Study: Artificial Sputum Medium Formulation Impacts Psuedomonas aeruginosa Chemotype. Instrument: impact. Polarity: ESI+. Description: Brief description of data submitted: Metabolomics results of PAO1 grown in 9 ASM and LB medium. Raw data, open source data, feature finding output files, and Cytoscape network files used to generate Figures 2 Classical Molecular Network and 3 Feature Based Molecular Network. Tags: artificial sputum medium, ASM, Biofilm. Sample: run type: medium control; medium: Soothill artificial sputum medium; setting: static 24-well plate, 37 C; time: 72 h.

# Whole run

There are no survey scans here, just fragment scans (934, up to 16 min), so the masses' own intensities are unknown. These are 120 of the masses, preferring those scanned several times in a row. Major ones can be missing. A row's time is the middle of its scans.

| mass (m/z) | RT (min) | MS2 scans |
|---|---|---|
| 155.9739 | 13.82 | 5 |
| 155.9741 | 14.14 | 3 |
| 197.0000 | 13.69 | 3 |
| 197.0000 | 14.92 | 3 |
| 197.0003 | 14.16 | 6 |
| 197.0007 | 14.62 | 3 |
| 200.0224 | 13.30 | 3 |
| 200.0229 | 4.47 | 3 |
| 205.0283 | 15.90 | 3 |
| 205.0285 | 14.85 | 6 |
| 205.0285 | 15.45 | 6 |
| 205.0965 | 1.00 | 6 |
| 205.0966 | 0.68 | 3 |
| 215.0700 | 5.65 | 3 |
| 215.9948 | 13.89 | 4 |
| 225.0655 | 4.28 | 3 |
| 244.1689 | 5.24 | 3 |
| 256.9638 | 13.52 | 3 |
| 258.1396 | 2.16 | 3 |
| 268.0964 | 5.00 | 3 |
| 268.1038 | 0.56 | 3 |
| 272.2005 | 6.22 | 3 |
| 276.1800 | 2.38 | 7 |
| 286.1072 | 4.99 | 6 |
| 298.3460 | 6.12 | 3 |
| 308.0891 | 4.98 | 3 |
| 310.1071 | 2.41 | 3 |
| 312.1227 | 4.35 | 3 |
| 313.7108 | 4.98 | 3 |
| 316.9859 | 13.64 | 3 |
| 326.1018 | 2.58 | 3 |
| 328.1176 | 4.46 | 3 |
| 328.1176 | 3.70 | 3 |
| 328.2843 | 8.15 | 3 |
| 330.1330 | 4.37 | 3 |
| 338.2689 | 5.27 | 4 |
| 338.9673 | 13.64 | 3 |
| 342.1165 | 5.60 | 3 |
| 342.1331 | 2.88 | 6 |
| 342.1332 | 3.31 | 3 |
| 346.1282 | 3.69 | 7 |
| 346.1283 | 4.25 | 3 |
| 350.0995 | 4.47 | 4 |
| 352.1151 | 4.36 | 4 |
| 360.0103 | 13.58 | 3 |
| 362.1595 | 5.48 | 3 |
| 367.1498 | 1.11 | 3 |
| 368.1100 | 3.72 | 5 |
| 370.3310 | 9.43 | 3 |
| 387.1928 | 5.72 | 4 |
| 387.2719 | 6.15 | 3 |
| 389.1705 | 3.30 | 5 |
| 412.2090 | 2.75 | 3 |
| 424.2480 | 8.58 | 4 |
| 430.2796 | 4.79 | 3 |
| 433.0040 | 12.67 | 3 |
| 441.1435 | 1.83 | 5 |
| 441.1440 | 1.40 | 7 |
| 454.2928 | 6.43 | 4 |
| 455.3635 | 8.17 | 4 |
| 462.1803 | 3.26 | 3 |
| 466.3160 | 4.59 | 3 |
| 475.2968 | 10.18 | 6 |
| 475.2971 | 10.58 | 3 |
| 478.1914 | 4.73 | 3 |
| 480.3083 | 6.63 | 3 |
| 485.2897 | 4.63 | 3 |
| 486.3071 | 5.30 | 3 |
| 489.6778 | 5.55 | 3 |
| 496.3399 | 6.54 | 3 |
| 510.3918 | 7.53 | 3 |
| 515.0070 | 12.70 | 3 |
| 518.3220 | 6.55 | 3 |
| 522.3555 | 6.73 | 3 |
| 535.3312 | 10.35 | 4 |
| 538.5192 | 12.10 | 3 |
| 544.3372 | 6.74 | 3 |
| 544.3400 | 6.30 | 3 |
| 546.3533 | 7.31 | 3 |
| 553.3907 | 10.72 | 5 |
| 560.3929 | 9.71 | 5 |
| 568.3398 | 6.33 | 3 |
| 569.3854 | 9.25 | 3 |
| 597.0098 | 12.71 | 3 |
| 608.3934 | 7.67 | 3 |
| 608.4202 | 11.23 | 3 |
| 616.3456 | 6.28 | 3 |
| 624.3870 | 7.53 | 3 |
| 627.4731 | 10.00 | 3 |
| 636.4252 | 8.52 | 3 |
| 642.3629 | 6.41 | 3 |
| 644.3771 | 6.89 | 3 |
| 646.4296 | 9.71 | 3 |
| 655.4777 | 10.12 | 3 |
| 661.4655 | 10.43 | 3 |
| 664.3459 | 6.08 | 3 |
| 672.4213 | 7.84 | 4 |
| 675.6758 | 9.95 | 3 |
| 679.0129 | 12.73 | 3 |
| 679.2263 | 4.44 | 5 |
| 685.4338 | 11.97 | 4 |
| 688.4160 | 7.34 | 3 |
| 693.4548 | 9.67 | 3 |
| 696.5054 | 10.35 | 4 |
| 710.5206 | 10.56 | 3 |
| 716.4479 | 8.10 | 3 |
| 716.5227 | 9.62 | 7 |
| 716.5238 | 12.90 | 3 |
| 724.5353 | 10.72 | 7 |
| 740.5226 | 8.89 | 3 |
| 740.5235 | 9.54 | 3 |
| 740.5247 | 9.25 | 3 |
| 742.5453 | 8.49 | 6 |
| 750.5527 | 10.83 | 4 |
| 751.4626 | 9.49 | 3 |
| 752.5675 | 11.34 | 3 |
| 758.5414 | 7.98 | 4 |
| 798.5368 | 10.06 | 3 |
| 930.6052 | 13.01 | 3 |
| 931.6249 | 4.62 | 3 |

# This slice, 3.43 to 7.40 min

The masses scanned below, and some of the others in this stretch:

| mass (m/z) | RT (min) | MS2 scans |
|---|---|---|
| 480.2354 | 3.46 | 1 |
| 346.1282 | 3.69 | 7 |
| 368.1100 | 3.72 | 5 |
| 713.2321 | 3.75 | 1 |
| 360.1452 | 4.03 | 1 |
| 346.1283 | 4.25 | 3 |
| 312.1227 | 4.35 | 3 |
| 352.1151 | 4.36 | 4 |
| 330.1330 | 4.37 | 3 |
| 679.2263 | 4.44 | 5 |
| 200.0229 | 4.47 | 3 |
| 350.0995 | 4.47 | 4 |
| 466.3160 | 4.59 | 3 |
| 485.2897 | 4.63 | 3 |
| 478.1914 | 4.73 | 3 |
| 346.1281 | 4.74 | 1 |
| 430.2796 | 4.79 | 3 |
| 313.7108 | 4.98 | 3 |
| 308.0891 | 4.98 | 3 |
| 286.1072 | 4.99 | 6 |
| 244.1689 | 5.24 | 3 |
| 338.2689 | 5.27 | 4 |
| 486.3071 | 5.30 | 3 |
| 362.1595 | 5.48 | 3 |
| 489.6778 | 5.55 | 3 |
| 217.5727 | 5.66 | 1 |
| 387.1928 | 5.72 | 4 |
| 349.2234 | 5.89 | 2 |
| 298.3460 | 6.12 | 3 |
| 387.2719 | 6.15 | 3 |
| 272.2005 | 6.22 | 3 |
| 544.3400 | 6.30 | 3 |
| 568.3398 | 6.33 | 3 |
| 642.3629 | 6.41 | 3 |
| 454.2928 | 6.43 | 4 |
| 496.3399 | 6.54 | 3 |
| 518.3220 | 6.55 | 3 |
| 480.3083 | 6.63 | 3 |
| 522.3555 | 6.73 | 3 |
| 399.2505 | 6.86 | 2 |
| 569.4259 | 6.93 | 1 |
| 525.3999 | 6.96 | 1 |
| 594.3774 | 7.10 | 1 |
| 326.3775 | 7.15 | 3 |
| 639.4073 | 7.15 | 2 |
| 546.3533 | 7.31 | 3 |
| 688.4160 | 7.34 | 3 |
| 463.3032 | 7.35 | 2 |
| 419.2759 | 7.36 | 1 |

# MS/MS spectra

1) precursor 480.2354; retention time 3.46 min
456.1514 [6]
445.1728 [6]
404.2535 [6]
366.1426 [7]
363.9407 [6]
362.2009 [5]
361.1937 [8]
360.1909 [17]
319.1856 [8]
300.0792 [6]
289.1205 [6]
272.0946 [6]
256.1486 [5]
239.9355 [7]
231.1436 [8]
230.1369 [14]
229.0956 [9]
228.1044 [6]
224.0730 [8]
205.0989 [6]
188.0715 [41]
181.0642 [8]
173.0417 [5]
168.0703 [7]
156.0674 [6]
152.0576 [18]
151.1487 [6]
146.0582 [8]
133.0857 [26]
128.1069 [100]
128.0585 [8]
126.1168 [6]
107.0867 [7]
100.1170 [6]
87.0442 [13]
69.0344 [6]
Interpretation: Low-mass fragments fit 133.0857 C6H13O3+, 128.1069 C7H14NO+, 87.0442 C4H7O2+.

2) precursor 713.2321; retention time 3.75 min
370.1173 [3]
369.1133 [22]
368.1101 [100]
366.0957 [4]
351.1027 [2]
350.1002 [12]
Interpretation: Fragments: 368.1101 C18H19NNaO6+, 350.1002 C18H17NNaO5+. Best ion formula, uncertain: C36H38N2NaO12+.

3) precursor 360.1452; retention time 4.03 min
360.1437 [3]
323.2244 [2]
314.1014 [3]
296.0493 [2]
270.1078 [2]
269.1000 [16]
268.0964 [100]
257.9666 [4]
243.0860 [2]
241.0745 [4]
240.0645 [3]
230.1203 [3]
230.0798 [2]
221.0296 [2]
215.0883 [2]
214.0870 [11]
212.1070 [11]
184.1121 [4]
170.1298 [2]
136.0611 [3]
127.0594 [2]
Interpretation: Neutral losses: C6H10O4 to 214.0870. Best ion formula, uncertain: C19H22NO6+. A better scan would help confirm this.

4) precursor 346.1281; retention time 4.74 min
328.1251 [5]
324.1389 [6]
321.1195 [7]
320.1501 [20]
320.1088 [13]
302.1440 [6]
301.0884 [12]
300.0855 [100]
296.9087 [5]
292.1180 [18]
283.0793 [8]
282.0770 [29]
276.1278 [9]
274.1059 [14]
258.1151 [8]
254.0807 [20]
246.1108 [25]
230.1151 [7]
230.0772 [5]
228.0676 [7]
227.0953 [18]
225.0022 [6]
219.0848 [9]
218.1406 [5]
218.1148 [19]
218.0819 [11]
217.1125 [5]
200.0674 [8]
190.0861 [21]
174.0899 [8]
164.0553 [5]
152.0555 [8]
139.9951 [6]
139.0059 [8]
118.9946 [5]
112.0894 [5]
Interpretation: Neutral losses: C2H6O to 300.0855. Peaks explained: 300.0855 C16H14NO5+, 282.0770 C16H12NO4+, 190.0861 C11H12NO2+. Ion C18H20NO6+, likely [M+H]+ of C18H19NO6; structure open.

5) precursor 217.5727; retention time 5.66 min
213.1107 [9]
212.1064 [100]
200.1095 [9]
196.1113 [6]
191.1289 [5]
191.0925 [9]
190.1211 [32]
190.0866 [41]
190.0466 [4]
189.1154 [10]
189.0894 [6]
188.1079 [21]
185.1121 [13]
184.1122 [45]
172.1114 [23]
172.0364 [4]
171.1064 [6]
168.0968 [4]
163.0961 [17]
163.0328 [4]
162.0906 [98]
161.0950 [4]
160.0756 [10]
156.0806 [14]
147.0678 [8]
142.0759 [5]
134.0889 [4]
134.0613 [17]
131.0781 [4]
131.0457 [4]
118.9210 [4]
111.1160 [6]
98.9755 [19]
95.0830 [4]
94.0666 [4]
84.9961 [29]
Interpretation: No confident match or formula.

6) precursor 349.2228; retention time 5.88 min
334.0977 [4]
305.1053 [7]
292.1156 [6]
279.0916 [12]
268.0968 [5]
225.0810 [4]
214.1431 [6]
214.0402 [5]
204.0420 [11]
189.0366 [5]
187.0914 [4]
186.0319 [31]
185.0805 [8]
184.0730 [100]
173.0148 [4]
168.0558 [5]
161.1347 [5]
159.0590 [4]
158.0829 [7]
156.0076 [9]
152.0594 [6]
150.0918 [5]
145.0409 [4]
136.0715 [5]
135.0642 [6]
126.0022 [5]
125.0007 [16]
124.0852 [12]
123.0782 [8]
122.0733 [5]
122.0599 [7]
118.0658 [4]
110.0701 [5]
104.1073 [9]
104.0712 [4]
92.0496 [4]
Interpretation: Low-mass fragments fit 122.0599 C7H8NO+, 104.1073 C5H14NO+.

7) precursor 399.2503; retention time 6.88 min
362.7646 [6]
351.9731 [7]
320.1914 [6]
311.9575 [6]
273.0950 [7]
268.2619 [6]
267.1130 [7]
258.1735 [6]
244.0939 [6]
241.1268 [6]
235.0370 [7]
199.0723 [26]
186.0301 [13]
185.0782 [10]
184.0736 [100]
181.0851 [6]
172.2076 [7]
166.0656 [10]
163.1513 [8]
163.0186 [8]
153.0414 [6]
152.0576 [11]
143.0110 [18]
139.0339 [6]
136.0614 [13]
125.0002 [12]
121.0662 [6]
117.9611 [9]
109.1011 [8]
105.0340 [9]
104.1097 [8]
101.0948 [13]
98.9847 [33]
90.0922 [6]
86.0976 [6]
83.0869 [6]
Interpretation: Low-mass fragments fit 166.0656 C12H8N+, 136.0614 C5H6N5+, 109.1011 C8H13+.

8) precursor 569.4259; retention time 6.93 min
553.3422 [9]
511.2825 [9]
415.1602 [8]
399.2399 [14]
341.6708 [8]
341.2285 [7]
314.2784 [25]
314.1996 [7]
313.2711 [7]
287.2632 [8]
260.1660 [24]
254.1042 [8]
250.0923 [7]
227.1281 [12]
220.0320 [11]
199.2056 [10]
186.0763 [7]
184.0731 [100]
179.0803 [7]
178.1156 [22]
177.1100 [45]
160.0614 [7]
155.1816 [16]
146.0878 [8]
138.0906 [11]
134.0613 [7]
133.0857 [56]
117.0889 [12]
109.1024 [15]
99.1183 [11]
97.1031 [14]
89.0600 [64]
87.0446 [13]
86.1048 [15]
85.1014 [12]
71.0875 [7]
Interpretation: Low-mass fragments fit 160.0614 C7H6N5+, 133.0857 C6H13O3+, 89.0600 C4H9O2+, 87.0446 C4H7O2+, 85.1014 C6H13+.

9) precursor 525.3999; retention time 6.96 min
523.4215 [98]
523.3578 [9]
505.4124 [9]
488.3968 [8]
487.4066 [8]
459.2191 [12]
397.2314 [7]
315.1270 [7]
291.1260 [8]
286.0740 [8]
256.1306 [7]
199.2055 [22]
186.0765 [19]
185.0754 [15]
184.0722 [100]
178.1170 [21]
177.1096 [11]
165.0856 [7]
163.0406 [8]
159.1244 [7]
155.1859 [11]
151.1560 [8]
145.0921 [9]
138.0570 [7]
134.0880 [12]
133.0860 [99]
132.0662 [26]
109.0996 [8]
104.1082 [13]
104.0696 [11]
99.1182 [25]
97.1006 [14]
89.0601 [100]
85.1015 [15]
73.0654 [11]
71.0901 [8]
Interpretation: Low-mass fragments fit 133.0860 C6H13O3+, 97.1006 C7H13+, 89.0601 C4H9O2+, 85.1015 C6H13+, 73.0654 C4H9O+.

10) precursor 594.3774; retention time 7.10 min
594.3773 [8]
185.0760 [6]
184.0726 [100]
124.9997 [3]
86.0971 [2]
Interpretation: Tentatively the lipid PC 21:1;O (C29H56NO9P, [M+H]+).

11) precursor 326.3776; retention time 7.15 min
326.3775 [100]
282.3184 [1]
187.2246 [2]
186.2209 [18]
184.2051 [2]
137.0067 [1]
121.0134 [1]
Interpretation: Fragments: 186.2209 C12H28N+, 184.2051 C12H26N+. Likely Didecyl-dimethylammonium, CCCCCCCCCC[N+](C)(C)CCCCCCCCCC or a close isomer (C22H48N, [M]+). Likely class: Organonitrogen compounds.

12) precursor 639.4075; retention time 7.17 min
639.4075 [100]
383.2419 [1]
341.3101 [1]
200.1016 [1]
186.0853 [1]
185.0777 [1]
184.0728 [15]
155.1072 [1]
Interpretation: Formula candidates: C33H60NaO10+ 0.30.

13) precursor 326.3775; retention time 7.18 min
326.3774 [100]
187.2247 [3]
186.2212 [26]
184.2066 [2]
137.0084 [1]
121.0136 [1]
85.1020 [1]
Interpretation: Fragments: 186.2212 C12H28N+, 184.2066 C12H26N+. Likely Didecyl-dimethylammonium, CCCCCCCCCC[N+](C)(C)CCCCCCCCCC or a close isomer (C22H48N, [M]+).

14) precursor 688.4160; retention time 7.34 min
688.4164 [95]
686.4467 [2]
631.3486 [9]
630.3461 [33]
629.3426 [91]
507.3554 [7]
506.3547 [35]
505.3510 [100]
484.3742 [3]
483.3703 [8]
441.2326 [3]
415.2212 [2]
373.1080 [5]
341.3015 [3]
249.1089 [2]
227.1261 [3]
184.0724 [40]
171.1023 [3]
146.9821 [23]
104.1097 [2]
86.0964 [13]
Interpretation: Neutral losses: C3H9N to 629.3426. Peaks explained: 629.3426 C30H55NaO10P+, 146.9821 C2H5NaO4P+. Tentatively the lipid PC 25:1;O2 (C33H64NO10P, [M+Na]+).

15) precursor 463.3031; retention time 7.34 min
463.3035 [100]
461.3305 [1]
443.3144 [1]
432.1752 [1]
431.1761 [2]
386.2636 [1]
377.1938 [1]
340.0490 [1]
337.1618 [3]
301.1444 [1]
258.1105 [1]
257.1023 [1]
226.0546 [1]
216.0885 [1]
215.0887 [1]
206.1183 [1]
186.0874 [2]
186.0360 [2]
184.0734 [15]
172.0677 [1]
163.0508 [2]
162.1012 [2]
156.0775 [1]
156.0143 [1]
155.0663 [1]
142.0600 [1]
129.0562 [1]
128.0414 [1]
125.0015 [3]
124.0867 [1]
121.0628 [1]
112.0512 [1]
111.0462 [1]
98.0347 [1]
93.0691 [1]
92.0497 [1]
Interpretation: Low-mass fragments fit 124.0867 C6H10N3+, 92.0497 C6H6N+.

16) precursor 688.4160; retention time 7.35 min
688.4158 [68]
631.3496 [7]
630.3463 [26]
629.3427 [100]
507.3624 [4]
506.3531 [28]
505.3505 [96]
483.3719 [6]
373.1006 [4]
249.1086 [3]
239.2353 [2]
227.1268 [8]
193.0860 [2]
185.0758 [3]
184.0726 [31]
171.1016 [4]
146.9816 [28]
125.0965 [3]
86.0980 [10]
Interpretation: Neutral losses: C3H9N to 629.3427. Peaks explained: 629.3427 C30H55NaO10P+, 227.1268 C12H19O4+, 146.9816 C2H5NaO4P+. Tentatively the lipid PC 25:1;O2 (C33H64NO10P, [M+Na]+).

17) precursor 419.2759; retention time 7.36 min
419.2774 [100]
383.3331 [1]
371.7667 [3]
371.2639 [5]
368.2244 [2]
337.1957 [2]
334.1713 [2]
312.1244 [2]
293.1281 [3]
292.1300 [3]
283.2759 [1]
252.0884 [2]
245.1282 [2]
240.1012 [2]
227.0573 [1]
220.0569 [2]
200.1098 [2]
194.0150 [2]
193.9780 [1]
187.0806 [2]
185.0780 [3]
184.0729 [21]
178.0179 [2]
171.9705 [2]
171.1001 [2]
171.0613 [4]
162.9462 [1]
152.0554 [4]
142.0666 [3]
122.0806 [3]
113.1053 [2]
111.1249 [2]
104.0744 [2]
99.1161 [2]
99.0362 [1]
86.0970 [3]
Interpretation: Low-mass fragments fit 122.0806 C4H12NO3+, 99.1161 C7H15+, 86.0970 C5H12N+.

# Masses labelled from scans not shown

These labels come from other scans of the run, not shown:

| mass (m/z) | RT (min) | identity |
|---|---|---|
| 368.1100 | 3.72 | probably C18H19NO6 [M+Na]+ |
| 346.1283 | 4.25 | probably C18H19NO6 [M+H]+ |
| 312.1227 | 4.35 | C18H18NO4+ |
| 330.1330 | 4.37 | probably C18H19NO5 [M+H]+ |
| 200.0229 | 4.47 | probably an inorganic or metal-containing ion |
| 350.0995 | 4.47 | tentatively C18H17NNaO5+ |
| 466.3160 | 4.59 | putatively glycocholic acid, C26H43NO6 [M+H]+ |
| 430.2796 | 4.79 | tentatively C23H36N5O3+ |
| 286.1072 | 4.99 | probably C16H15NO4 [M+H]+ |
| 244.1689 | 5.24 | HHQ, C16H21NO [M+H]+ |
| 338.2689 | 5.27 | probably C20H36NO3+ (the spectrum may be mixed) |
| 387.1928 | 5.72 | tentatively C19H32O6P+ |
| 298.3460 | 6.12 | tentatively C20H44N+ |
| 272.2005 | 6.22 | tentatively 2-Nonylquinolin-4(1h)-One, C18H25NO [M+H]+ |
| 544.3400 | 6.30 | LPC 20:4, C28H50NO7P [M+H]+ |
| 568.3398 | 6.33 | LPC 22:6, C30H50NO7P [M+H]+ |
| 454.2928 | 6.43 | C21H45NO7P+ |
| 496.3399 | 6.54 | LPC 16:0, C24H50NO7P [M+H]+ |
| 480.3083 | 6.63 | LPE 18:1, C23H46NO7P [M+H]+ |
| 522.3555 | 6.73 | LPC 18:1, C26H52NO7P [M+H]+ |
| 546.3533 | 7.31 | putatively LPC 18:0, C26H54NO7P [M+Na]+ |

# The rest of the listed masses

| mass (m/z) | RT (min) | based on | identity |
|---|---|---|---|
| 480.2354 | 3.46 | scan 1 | unknown |
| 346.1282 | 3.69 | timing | probably [M+H]+ of the molecule that gives 368.1100 (C18H19NO6) |
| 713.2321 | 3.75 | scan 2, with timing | probably [2M+Na]+ of the molecule that gives 368.1100 (C18H19NO6) |
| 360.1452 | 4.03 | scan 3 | tentatively C19H22NO6+ |
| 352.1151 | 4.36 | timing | probably [M+Na]+ of the molecule that gives 330.1330 (C18H19NO5) |
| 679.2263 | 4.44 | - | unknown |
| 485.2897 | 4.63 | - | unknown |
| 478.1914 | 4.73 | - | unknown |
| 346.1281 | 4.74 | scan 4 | probably C18H19NO6 [M+H]+ |
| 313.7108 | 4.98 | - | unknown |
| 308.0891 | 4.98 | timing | probably [M+Na]+ of the molecule that gives 286.1072 (C16H15NO4) |
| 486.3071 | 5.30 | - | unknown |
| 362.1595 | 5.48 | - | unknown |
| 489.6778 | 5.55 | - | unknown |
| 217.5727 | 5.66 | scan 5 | unknown |
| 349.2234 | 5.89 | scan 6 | unknown |
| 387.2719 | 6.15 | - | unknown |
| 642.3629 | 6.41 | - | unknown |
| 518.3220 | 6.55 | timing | probably [M+Na]+ of the molecule that gives 496.3399 (LPC 16:0) |
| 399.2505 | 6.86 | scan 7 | unknown |
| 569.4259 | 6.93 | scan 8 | unknown |
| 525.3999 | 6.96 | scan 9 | unknown |
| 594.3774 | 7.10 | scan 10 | tentatively PC 21:1;O, C29H56NO9P [M+H]+ |
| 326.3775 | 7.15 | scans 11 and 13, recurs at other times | likely Didecyl-dimethylammonium or an isomer, C22H48N [M]+, usually a lab contaminant (perhaps background, or a peak's tail) |
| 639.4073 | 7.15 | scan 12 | unknown |
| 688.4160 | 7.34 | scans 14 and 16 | tentatively PC 25:1;O2, C33H64NO10P [M+Na]+ |
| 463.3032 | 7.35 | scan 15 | unknown |
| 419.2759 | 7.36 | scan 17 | unknown |

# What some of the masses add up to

- At 3.72 min, 3 masses probably come from one molecule, C18H19NO6: 368.1100 [M+Na]+, 346.1282 [M+H]+ and 713.2321 [2M+Na]+.
- At 4.37 min, 2 masses probably come from one molecule, C18H19NO5: 330.1330 [M+H]+ and 352.1151 [M+Na]+.
- At 4.99 min, 2 masses probably come from one molecule, C16H15NO4: 286.1072 [M+H]+ and 308.0891 [M+Na]+.
- At 6.54 min, 2 masses probably come from one molecule, LPC 16:0 (C24H50NO7P): 496.3399 [M+H]+ and 518.3220 [M+Na]+.